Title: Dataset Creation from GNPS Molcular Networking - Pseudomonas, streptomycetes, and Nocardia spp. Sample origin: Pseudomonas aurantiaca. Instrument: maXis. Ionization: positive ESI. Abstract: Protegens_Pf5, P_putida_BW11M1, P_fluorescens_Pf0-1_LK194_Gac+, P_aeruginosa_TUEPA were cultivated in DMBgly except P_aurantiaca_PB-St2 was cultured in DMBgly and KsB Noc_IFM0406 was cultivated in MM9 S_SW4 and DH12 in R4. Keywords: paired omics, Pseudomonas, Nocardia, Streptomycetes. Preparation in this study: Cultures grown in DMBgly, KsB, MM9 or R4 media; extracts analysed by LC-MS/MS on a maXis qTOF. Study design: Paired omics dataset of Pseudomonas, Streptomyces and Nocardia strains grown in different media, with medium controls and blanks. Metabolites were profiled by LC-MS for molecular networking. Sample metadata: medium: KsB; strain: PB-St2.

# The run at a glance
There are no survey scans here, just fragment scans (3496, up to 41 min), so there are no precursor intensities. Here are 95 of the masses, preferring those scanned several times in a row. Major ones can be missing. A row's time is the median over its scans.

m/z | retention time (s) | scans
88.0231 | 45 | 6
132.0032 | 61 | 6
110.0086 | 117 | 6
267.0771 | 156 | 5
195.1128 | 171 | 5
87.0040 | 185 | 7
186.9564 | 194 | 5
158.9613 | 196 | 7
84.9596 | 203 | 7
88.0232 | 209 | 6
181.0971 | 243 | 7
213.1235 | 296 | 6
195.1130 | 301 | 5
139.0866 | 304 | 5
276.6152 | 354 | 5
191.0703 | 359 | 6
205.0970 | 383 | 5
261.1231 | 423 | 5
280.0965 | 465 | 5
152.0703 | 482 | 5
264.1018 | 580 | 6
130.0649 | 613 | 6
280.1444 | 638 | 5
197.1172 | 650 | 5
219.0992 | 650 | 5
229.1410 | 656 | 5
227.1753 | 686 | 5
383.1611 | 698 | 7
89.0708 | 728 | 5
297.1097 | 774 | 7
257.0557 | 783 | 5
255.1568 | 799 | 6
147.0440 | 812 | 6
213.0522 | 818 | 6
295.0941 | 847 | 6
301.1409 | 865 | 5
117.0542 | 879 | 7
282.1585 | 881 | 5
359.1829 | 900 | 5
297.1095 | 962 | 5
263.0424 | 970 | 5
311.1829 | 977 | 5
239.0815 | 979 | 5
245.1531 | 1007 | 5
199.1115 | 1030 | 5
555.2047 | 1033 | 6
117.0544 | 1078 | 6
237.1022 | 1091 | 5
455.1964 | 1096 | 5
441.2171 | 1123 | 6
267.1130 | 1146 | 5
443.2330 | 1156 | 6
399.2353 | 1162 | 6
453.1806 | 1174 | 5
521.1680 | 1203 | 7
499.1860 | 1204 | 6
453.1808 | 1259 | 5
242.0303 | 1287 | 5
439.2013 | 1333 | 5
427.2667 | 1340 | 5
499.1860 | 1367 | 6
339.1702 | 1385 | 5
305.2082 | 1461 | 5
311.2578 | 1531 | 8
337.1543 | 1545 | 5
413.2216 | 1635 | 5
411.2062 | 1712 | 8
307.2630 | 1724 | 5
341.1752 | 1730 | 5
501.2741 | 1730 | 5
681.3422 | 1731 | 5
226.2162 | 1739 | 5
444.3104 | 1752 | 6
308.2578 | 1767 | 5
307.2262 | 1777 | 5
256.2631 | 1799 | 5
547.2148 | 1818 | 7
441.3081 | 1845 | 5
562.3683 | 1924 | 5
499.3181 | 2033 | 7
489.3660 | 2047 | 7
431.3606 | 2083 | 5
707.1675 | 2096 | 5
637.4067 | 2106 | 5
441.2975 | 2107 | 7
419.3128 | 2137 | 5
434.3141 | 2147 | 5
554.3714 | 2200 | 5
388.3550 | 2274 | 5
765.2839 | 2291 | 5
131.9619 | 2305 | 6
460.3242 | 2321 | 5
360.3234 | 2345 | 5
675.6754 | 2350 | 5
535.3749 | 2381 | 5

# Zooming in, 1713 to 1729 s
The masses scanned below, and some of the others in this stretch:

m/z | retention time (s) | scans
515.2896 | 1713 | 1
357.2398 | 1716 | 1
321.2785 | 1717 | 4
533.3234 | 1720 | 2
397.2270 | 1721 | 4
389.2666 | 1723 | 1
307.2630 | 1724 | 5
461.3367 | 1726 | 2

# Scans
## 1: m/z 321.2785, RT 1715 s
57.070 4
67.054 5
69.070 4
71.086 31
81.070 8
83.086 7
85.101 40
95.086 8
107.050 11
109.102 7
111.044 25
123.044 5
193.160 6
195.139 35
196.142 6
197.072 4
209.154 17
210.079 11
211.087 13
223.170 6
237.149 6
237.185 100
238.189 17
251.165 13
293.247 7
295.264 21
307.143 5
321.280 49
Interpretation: C21H37O2+; most likely C21H36O2 as [M+H]+. No structure assigned. Likely class: Phenols.
Peak formulas, by exact mass: 57.070: C4H9+ | 67.054: C5H7+ | 69.070: C5H9+ | 71.086: C5H11+ | 81.070: C6H9+ | 83.086: C6H11+ | 85.101: C6H13+ | 95.086: C7H11+ | 107.050: C7H7O+ | 109.102: C8H13+ | 111.044: C6H7O2+ | 123.044: C7H7O2+ | 193.160: C13H21O+ | 195.139: C12H19O2+ | 209.154: C13H21O2+ | 223.170: C14H23O2+ (C7H14 lost) | 237.185: C15H25O2+ (C6H12 lost) | 293.247: C19H33O2+ (C2H4 lost) | 295.264: C19H35O2+ (C2H2 lost) | 321.280: C21H37O2+ (precursor)

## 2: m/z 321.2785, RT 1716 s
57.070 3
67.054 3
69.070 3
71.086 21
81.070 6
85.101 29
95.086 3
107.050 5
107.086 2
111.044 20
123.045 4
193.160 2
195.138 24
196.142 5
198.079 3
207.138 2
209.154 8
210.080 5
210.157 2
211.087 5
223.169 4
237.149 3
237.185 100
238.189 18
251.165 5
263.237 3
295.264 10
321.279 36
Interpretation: C21H37O2+; most likely C21H36O2 as [M+H]+. No structure assigned. Likely class: Phenols.
Peak formulas, by exact mass: 71.086: C5H11+ | 81.070: C6H9+ | 85.101: C6H13+ | 107.050: C7H7O+ | 111.044: C6H7O2+ | 123.045: C7H7O2+ | 195.138: C12H19O2+ | 209.154: C13H21O2+ | 237.185: C15H25O2+ (C6H12 lost) | 295.264: C19H35O2+ (C2H2 lost) | 321.279: C21H37O2+ (precursor)

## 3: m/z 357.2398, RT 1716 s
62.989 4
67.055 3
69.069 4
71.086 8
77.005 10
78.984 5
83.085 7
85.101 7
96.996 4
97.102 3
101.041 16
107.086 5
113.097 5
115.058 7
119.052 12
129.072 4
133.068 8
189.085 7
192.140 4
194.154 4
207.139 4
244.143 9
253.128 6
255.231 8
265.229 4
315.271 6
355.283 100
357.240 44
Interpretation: Low-mass fragments fit 107.086 C8H11+, 85.101 C6H13+, 83.085 C6H11+, 71.086 C5H11+.

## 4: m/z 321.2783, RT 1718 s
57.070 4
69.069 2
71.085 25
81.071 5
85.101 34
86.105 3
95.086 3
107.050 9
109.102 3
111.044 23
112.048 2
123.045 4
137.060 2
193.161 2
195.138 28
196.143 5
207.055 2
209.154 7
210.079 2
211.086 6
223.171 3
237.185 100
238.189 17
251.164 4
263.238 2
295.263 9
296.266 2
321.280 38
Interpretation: C21H37O2+; most likely C21H36O2 as [M+H]+. No structure assigned. Likely class: Phenols.
Peak formulas, by exact mass: 57.070: C4H9+ | 71.085: C5H11+ | 81.071: C6H9+ | 85.101: C6H13+ | 107.050: C7H7O+ | 111.044: C6H7O2+ | 123.045: C7H7O2+ | 195.138: C12H19O2+ | 209.154: C13H21O2+ | 237.185: C15H25O2+ (C6H12 lost) | 295.263: C19H35O2+ (C2H2 lost) | 321.280: C21H37O2+ (precursor)

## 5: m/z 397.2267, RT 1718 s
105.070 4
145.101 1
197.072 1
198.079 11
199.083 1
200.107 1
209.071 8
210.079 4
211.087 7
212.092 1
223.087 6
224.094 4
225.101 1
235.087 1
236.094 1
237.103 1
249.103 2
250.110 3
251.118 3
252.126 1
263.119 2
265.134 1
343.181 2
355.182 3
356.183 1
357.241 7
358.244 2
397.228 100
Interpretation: Composition C27H29N2O+; not identified further.
Peak formulas, by exact mass: 105.070: C8H9+ | 145.101: C11H13+ | 197.072: C12H9N2O+ | 198.079: C12H10N2O+• | 200.107: C13H14NO+ | 209.071: C13H9N2O+ | 210.079: C13H10N2O+• | 211.087: C13H11N2O+ | 223.087: C14H11N2O+ | 224.094: C14H12N2O+• | 235.087: C15H11N2O+ | 237.103: C15H13N2O+ | 249.103: C16H13N2O+ | 250.110: C16H14N2O+• | 251.118: C16H15N2O+ | 252.126: C16H16N2O+• | 263.119: C17H15N2O+ | 265.134: C17H17N2O+ | 343.181: C23H23N2O+ (C4H6 lost) | 355.182: C24H23N2O+ (C3H6 lost) | 397.228: C27H29N2O+ (precursor)

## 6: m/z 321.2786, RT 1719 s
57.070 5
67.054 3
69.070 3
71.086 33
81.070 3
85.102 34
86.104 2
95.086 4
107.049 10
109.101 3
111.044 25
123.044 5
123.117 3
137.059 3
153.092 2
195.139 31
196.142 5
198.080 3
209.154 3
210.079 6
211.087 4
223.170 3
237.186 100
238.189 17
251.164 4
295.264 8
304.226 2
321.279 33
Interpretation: C21H37O2+; most likely C21H36O2 as [M+H]+. No structure assigned. Likely class: Phenols.
Peak formulas, by exact mass: 57.070: C4H9+ | 71.086: C5H11+ | 85.102: C6H13+ | 95.086: C7H11+ | 107.049: C7H7O+ | 111.044: C6H7O2+ | 123.044: C7H7O2+ | 195.139: C12H19O2+ | 237.186: C15H25O2+ (C6H12 lost) | 295.264: C19H35O2+ (C2H2 lost) | 321.279: C21H37O2+ (precursor)

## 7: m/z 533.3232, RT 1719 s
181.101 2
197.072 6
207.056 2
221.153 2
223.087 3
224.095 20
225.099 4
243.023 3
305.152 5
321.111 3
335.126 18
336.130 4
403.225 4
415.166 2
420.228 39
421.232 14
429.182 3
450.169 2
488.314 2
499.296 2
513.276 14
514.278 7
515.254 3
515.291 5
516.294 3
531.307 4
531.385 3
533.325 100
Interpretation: No confident match or formula.

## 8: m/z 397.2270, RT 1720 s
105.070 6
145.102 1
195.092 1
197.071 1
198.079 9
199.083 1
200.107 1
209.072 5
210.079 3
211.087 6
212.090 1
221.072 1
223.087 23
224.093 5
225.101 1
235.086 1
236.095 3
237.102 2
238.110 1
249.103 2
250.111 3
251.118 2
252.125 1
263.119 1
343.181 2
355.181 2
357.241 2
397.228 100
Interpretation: Composition C27H29N2O+; not identified further.
Peak formulas, by exact mass: 105.070: C8H9+ | 145.102: C11H13+ | 197.071: C12H9N2O+ | 198.079: C12H10N2O+• | 200.107: C13H14NO+ | 209.072: C13H9N2O+ | 210.079: C13H10N2O+• | 211.087: C13H11N2O+ | 221.072: C14H9N2O+ | 223.087: C14H11N2O+ | 235.086: C15H11N2O+ | 236.095: C15H12N2O+• | 237.102: C15H13N2O+ | 249.103: C16H13N2O+ | 250.111: C16H14N2O+• | 251.118: C16H15N2O+ | 263.119: C17H15N2O+ | 343.181: C23H23N2O+ (C4H6 lost) | 355.181: C24H23N2O+ (C3H6 lost) | 397.228: C27H29N2O+ (precursor)

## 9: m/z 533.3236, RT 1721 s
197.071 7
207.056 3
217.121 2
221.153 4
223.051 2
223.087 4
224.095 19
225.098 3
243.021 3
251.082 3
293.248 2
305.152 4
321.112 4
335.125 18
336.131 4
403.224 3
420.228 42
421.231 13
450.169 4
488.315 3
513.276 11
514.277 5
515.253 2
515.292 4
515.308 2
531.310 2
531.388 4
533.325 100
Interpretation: Not annotated.

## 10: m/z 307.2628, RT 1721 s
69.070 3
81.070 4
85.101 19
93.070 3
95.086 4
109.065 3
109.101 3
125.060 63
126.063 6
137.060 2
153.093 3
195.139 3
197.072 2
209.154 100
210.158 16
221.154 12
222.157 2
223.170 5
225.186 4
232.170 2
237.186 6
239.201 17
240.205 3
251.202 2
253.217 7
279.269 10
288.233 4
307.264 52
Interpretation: C20H35O2+; most likely C20H34O2 as [M+H]+. No structure assigned.
Peak formulas, by exact mass: 81.070: C6H9+ | 85.101: C6H13+ | 125.060: C7H9O2+ | 209.154: C13H21O2+ (C7H14 lost) | 221.154: C14H21O2+ (C6H14 lost) | 223.170: C14H23O2+ (C6H12 lost) | 237.186: C15H25O2+ (C5H10 lost) | 239.201: C15H27O2+ (C5H8 lost) | 253.217: C16H29O2+ (C4H6 lost) | 279.269: C19H35O+ (CO lost) | 307.264: C20H35O2+ (precursor)

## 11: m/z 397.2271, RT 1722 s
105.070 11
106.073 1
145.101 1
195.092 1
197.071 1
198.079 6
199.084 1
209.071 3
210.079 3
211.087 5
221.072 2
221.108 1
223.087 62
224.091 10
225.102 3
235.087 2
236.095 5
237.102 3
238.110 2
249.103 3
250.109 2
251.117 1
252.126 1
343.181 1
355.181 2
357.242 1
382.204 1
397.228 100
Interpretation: Composition C27H29N2O+; not identified further.
Peak formulas, by exact mass: 105.070: C8H9+ | 209.071: C13H9N2O+ | 211.087: C13H11N2O+ | 223.087: C14H11N2O+ | 225.102: C14H13N2O+ | 237.102: C15H13N2O+ | 249.103: C16H13N2O+ | 397.228: C27H29N2O+ (precursor)

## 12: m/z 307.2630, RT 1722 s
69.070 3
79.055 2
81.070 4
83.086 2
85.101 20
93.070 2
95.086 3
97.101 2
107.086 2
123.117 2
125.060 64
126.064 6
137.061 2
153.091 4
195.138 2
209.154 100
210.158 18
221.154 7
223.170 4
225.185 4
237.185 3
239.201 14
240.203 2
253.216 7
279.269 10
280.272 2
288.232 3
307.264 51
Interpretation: C20H35O2+; most likely C20H34O2 as [M+H]+. No structure assigned.
Peak formulas, by exact mass: 85.101: C6H13+ | 125.060: C7H9O2+ | 209.154: C13H21O2+ (C7H14 lost) | 221.154: C14H21O2+ (C6H14 lost) | 239.201: C15H27O2+ (C5H8 lost) | 253.216: C16H29O2+ (C4H6 lost) | 279.269: C19H35O+ (CO lost) | 307.264: C20H35O2+ (precursor)

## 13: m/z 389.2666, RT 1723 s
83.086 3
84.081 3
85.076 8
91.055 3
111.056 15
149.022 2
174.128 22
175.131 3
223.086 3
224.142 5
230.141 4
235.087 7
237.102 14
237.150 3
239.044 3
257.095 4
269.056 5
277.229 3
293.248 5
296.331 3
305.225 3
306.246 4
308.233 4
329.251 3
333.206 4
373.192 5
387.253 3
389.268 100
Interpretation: Mass differences fit C4H8 to 333.206. Low-mass fragments fit 174.128 C12H16N+, 111.056 C5H7N2O+, 91.055 C7H7+, 85.076 C4H9N2+, 84.081 C5H10N+, 83.086 C6H11+. Commonly read as 91.055 (benzyl or tropylium), though other structures fit.

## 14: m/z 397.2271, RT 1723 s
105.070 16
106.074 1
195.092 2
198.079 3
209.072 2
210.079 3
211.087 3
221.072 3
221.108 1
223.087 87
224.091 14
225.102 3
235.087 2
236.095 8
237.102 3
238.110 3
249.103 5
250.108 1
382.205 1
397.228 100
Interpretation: Composition C27H29N2O+; not identified further.
Peak formulas, by exact mass: 105.070: C8H9+ | 223.087: C14H11N2O+ | 249.103: C16H13N2O+ | 397.228: C27H29N2O+ (precursor)

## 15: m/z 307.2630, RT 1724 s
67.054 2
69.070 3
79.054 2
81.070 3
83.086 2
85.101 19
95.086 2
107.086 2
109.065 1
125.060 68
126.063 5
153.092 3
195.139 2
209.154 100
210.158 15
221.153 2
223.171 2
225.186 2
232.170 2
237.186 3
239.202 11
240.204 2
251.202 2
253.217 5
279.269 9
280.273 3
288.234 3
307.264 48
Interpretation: C20H35O2+; most likely C20H34O2 as [M+H]+. No structure assigned.
Peak formulas, by exact mass: 85.101: C6H13+ | 125.060: C7H9O2+ | 209.154: C13H21O2+ (C7H14 lost) | 239.202: C15H27O2+ (C5H8 lost) | 253.217: C16H29O2+ (C4H6 lost) | 279.269: C19H35O+ (CO lost) | 307.264: C20H35O2+ (precursor)

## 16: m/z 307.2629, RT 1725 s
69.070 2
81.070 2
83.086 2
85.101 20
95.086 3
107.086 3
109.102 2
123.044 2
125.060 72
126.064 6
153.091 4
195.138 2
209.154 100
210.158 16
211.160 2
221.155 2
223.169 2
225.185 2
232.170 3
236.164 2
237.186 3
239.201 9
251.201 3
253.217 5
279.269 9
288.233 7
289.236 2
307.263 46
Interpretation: C20H35O2+; most likely C20H34O2 as [M+H]+. No structure assigned.
Peak formulas, by exact mass: 85.101: C6H13+ | 125.060: C7H9O2+ | 153.091: C9H13O2+ | 209.154: C13H21O2+ (C7H14 lost) | 239.201: C15H27O2+ (C5H8 lost) | 253.217: C16H29O2+ (C4H6 lost) | 279.269: C19H35O+ (CO lost) | 307.263: C20H35O2+ (precursor)

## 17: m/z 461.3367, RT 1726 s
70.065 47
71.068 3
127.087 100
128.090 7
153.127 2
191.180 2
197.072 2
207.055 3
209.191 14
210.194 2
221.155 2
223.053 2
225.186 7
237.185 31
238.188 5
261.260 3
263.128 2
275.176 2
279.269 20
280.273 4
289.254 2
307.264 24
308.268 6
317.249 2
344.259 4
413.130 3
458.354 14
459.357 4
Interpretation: Ion formula probably C27H45N2O4+.
Peak formulas, by exact mass: 70.065: C4H8N+ | 127.087: C6H11N2O+ | 209.191: C14H25O+ | 225.186: C14H25O2+ | 237.185: C15H25O2+ | 279.269: C19H35O+ | 307.264: C20H35O2+ | 344.259: C22H34NO2+

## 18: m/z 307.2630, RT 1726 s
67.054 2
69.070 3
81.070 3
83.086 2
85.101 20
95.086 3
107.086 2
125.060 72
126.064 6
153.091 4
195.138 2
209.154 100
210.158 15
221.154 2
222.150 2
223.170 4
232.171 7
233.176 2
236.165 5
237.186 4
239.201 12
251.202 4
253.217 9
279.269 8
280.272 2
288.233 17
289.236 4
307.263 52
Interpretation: C20H35O2+; most likely C20H34O2 as [M+H]+. No structure assigned.
Peak formulas, by exact mass: 85.101: C6H13+ | 125.060: C7H9O2+ | 209.154: C13H21O2+ (C7H14 lost) | 237.186: C15H25O2+ (C5H10 lost) | 239.201: C15H27O2+ (C5H8 lost) | 253.217: C16H29O2+ (C4H6 lost) | 279.269: C19H35O+ (CO lost) | 307.263: C20H35O2+ (precursor)

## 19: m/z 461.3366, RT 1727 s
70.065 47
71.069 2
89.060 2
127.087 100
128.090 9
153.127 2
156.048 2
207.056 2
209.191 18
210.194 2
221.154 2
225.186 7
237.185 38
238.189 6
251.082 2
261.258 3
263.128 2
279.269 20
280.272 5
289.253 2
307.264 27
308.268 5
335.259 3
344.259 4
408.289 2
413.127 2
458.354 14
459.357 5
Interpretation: Ion formula probably C27H45N2O4+.
Peak formulas, by exact mass: 70.065: C4H8N+ | 127.087: C6H11N2O+ | 209.191: C14H25O+ | 225.186: C14H25O2+ | 237.185: C15H25O2+ | 279.269: C19H35O+ | 307.264: C20H35O2+

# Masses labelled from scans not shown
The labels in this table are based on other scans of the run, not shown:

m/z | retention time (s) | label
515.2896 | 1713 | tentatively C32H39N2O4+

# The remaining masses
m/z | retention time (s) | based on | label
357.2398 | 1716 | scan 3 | unknown
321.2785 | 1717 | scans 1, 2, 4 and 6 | probably C21H36O2 [M+H]+
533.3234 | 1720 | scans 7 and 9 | unknown
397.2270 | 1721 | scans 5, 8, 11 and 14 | C27H29N2O+
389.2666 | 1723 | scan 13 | unknown
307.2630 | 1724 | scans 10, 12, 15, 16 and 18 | probably C20H34O2 [M+H]+
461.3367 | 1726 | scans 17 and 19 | tentatively C27H45N2O4+